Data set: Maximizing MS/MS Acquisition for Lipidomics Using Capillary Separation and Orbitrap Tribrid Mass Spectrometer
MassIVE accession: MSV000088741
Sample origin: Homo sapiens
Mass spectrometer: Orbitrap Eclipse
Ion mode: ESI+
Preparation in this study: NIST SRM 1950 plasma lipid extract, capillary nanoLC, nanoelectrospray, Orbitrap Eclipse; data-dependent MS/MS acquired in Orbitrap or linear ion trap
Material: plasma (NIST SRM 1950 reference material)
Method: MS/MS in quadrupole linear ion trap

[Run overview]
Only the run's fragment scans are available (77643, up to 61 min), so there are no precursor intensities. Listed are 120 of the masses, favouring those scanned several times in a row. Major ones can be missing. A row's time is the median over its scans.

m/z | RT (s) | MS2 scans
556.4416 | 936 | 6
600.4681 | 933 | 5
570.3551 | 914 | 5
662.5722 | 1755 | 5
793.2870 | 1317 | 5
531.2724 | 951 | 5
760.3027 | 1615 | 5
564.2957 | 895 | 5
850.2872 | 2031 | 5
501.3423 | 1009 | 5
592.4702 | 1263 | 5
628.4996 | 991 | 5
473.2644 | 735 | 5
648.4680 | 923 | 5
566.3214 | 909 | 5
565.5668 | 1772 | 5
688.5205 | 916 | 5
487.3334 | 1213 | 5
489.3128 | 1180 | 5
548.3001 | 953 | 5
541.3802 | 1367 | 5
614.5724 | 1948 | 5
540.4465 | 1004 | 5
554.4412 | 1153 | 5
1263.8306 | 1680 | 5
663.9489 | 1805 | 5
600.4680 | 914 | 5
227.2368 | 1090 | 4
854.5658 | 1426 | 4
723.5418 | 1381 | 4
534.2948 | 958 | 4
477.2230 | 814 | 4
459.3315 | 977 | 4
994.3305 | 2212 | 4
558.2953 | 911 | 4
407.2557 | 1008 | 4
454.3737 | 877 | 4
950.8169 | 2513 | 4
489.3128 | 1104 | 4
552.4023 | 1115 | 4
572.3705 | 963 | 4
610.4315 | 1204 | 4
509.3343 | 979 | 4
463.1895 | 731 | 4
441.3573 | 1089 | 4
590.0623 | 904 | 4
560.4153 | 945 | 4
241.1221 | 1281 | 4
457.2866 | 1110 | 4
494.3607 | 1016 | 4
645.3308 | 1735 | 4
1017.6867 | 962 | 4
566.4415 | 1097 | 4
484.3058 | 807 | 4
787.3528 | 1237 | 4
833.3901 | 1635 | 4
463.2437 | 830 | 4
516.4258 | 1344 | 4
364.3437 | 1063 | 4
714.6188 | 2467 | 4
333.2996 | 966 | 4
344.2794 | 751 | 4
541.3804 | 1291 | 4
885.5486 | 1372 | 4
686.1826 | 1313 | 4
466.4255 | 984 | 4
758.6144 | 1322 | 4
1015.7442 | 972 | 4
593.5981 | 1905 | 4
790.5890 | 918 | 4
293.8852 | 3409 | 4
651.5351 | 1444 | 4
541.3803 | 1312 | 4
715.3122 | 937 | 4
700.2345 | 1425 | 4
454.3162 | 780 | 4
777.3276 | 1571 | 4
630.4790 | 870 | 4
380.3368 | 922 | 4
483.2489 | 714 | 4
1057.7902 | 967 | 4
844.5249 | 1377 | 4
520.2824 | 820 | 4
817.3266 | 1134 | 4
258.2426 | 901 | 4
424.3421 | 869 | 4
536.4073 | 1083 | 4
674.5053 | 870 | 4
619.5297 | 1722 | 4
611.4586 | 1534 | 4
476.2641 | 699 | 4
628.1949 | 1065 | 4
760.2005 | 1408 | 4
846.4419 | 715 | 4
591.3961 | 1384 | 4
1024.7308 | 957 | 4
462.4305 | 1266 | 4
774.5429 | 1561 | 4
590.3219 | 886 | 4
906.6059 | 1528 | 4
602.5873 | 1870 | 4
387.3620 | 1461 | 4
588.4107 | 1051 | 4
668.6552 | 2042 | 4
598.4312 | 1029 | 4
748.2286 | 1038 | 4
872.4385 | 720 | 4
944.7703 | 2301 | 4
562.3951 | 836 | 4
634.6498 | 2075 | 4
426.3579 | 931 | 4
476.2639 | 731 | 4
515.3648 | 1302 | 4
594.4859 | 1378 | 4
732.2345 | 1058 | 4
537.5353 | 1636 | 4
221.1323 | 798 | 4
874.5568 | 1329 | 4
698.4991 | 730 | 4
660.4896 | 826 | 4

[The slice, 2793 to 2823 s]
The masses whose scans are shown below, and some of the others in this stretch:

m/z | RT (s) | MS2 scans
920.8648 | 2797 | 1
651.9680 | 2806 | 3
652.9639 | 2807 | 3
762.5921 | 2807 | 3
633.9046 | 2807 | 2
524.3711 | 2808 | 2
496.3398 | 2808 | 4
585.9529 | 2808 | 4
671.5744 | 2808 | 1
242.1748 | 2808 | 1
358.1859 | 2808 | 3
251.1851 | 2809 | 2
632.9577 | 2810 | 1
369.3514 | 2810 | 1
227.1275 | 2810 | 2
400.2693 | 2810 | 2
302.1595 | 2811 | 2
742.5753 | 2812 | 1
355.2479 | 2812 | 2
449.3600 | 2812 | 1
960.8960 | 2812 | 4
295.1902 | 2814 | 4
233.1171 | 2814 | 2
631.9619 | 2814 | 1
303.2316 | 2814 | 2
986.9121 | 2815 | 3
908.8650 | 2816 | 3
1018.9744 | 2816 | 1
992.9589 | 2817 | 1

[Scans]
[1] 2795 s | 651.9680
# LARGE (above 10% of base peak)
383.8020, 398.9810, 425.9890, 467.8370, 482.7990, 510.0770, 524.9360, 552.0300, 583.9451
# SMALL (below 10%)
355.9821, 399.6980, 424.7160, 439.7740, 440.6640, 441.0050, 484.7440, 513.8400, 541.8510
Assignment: Likely inorganic or metal-containing ion.

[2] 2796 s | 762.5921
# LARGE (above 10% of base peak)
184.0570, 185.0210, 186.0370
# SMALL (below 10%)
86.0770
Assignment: Best ion formula, uncertain: C42H83NO8P+. What was isolated is the M+2 isotope of that ion.

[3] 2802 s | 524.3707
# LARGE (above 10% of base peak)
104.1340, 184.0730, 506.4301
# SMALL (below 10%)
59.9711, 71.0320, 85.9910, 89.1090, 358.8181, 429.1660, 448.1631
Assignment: Composition C26H55NO7P+; not identified further.
Assigned peaks:
184.0730 C5H15NO4P+

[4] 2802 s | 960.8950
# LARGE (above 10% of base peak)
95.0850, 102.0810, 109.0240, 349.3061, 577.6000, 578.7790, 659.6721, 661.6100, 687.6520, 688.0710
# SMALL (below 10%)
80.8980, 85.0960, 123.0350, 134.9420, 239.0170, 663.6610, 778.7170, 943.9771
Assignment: Composition C61H118NO6+; not identified further.
Assigned peaks:
95.0850 C7H11+
661.6100 C43H81O4+
663.6610 C44H87O3+
687.6520 C45H85NO3+•

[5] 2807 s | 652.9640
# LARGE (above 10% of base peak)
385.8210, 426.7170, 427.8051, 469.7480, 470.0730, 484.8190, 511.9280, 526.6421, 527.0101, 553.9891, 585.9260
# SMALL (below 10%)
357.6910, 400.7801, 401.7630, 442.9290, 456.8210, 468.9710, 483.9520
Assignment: Likely inorganic or metal-containing ion.

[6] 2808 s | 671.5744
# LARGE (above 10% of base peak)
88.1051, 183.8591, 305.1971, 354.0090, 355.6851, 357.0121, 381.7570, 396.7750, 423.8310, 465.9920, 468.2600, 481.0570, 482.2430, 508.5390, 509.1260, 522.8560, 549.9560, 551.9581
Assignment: Best ion formula, uncertain: C45H76NaO2+. This ion alone may not settle the call. Some main peaks are unassigned, so the spectrum may be mixed.

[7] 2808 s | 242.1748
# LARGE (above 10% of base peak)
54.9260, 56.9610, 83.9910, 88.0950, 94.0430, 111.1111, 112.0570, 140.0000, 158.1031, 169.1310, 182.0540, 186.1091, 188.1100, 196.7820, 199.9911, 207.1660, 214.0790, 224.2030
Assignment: Formula: undetermined. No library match.

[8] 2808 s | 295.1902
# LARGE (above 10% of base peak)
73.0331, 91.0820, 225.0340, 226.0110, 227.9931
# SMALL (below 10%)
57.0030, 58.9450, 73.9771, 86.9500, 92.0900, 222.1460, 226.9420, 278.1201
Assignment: Likely siloxane background ion. This scan alone may not settle the call.

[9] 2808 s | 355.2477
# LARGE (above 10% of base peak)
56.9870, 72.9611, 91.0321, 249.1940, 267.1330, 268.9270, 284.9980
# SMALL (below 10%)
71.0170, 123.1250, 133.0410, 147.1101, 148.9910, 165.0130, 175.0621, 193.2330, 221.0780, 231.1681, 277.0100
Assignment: Best ion formula, uncertain: C20H35O5+. This ion alone may not settle the call. Some main peaks are unassigned, so the spectrum may be mixed.

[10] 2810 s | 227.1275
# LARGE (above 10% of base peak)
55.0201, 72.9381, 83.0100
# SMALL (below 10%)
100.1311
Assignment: Composition C12H19O4+; not identified further. This scan alone may not settle the call. Some main peaks are unassigned, so the spectrum may be mixed.

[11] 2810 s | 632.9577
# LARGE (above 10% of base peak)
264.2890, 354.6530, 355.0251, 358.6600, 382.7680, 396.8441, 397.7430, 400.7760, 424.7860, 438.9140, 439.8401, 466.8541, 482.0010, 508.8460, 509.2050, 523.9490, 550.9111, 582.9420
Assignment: Likely inorganic or metal-containing ion.

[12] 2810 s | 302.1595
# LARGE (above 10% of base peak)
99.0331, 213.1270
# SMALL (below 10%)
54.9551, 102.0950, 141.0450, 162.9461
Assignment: Composition C14H24NO6+; not identified further. This scan alone may not settle the call. Some main peaks are unassigned, so the spectrum may be mixed.

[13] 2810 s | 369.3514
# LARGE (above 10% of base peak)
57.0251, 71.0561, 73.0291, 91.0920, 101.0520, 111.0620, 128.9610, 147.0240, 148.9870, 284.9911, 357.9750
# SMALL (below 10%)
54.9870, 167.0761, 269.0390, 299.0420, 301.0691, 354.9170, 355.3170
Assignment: Best ion formula, uncertain: C27H45+. Possibly formed in the source. Some main peaks are unassigned, so the spectrum may be mixed.

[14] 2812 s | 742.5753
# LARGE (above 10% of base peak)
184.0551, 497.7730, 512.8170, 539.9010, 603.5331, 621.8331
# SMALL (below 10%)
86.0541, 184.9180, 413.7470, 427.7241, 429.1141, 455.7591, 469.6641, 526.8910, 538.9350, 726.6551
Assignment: Best ion formula, uncertain: C42H81NO7P+. This ion alone may not settle the call. Some main peaks are unassigned, so the spectrum may be mixed.

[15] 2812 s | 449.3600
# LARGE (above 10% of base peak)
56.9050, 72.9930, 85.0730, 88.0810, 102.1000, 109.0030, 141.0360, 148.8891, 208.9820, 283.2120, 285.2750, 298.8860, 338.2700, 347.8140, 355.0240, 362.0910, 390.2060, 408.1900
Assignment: Composition C26H50NaO4+; not identified further. This ion alone may not settle the call. Some main peaks are unassigned, so the spectrum may be mixed.

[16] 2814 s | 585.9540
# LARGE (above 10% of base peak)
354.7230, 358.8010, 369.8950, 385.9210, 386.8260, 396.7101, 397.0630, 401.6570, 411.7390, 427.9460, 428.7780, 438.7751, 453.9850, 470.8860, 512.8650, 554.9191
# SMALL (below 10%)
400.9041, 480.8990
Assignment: Likely inorganic or metal-containing ion.

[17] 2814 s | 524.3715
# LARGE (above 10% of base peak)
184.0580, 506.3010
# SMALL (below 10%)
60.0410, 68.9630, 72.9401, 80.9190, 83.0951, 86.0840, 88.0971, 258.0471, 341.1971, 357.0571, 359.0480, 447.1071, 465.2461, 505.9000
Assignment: Best ion formula, uncertain: C26H55NO7P+.

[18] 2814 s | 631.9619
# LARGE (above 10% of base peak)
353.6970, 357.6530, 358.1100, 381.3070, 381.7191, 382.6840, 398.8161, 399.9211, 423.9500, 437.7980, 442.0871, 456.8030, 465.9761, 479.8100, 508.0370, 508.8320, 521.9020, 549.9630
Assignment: Likely inorganic or metal-containing ion.

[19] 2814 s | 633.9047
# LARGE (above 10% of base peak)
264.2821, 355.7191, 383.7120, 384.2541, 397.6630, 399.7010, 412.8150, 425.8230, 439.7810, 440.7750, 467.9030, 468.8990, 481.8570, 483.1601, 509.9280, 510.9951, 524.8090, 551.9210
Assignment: Likely inorganic or metal-containing ion.

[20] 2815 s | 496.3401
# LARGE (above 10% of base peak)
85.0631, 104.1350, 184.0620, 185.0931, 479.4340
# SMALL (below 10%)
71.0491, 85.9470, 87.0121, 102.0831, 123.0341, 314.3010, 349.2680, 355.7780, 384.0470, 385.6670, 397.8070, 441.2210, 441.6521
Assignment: Best ion formula, uncertain: C24H51NO7P+. This scan alone may not settle the call.

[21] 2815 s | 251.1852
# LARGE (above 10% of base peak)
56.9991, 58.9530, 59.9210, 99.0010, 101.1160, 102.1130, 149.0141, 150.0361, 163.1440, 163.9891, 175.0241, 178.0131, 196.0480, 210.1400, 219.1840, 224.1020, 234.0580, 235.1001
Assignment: Formula: undetermined. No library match.

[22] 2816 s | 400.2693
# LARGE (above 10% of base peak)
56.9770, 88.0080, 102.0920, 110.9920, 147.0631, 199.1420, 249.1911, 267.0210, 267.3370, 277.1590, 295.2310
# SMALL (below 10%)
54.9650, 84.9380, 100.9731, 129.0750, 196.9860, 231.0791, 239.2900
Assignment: Best ion formula, uncertain: C21H38NO6+. This scan alone may not settle the call. Some main peaks are unassigned, so the spectrum may be mixed.

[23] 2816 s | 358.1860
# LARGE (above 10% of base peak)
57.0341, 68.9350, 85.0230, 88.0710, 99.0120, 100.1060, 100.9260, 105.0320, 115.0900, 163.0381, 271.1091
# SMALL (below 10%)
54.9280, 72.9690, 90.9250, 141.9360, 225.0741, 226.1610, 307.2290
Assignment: Best ion formula, uncertain: C17H28NO7+. Some main peaks are unassigned, so the spectrum may be mixed.

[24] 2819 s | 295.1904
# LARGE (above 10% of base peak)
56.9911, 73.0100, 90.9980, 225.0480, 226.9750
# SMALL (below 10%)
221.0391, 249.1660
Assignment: Likely siloxane background ion. This scan alone may not settle the call.

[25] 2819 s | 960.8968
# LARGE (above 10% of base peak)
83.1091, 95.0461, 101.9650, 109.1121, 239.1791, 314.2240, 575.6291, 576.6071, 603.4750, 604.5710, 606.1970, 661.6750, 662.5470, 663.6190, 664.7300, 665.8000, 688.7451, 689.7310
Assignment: Best ion formula, uncertain: C61H118NO6+.

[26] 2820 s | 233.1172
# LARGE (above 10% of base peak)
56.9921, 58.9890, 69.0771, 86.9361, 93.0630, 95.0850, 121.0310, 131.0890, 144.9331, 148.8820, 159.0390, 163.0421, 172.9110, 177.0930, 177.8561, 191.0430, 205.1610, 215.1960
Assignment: Formula: undetermined. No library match.

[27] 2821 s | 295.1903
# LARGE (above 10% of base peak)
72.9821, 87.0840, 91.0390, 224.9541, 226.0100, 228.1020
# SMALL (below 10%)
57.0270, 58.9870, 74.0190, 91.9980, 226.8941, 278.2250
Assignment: Likely siloxane background ion. This scan alone may not settle the call.

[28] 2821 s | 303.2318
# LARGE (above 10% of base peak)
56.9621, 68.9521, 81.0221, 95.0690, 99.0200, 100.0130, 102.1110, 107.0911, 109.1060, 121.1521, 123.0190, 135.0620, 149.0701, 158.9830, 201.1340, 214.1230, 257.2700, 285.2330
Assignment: Best ion formula, uncertain: C20H31O2+. Some main peaks are unassigned, so the spectrum may be mixed.

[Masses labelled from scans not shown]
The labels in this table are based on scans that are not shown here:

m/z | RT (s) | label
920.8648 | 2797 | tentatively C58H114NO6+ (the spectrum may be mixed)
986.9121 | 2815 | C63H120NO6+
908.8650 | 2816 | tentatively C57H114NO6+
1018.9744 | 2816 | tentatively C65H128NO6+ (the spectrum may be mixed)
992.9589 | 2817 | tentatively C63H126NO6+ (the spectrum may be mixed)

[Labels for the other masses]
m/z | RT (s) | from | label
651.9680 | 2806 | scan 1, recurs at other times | probably an inorganic or metal-containing ion (perhaps background, or a peak's tail)
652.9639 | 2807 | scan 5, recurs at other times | probably an inorganic or metal-containing ion (perhaps background, or a peak's tail)
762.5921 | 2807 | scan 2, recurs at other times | perhaps an isotope peak of C42H83NO8P+ (perhaps background, or a peak's tail)
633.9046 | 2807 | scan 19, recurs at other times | probably an inorganic or metal-containing ion (perhaps background, or a peak's tail)
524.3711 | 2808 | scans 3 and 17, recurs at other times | C26H55NO7P+ (perhaps background, or a peak's tail)
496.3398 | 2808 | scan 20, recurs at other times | tentatively C24H51NO7P+ (perhaps background, or a peak's tail)
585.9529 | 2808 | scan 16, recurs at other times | probably an inorganic or metal-containing ion (perhaps background, or a peak's tail)
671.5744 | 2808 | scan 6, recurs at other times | tentatively C45H76NaO2+ (the spectrum may be mixed) (perhaps background, or a peak's tail)
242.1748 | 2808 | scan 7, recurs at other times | unlabelled (perhaps background, or a peak's tail)
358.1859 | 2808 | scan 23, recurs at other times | tentatively C17H28NO7+ (the spectrum may be mixed) (perhaps background, or a peak's tail)
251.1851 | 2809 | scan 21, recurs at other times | unlabelled (perhaps background, or a peak's tail)
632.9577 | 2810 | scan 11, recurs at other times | probably an inorganic or metal-containing ion (perhaps background, or a peak's tail)
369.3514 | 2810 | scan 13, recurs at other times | tentatively C27H45+ (the spectrum may be mixed) (perhaps background, or a peak's tail)
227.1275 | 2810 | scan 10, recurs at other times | probably C12H19O4+ (the spectrum may be mixed) (perhaps background, or a peak's tail)
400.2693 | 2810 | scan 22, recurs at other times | tentatively C21H38NO6+ (the spectrum may be mixed) (perhaps background, or a peak's tail)
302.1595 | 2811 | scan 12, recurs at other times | probably C14H24NO6+ (the spectrum may be mixed) (perhaps background, or a peak's tail)
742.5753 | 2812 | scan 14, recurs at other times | tentatively C42H81NO7P+ (the spectrum may be mixed) (perhaps background, or a peak's tail)
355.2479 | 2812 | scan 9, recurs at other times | tentatively C20H35O5+ (the spectrum may be mixed) (perhaps background, or a peak's tail)
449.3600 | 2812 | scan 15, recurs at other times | probably C26H50NaO4+ (the spectrum may be mixed) (perhaps background, or a peak's tail)
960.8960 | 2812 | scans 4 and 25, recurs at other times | C61H118NO6+ (perhaps background, or a peak's tail)
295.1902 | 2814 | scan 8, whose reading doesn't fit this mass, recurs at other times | unlabelled (perhaps background, or a peak's tail)
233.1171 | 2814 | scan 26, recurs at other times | unlabelled (perhaps background, or a peak's tail)
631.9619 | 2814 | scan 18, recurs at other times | probably an inorganic or metal-containing ion (perhaps background, or a peak's tail)
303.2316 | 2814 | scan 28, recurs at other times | tentatively C20H31O2+ (the spectrum may be mixed) (perhaps background, or a peak's tail)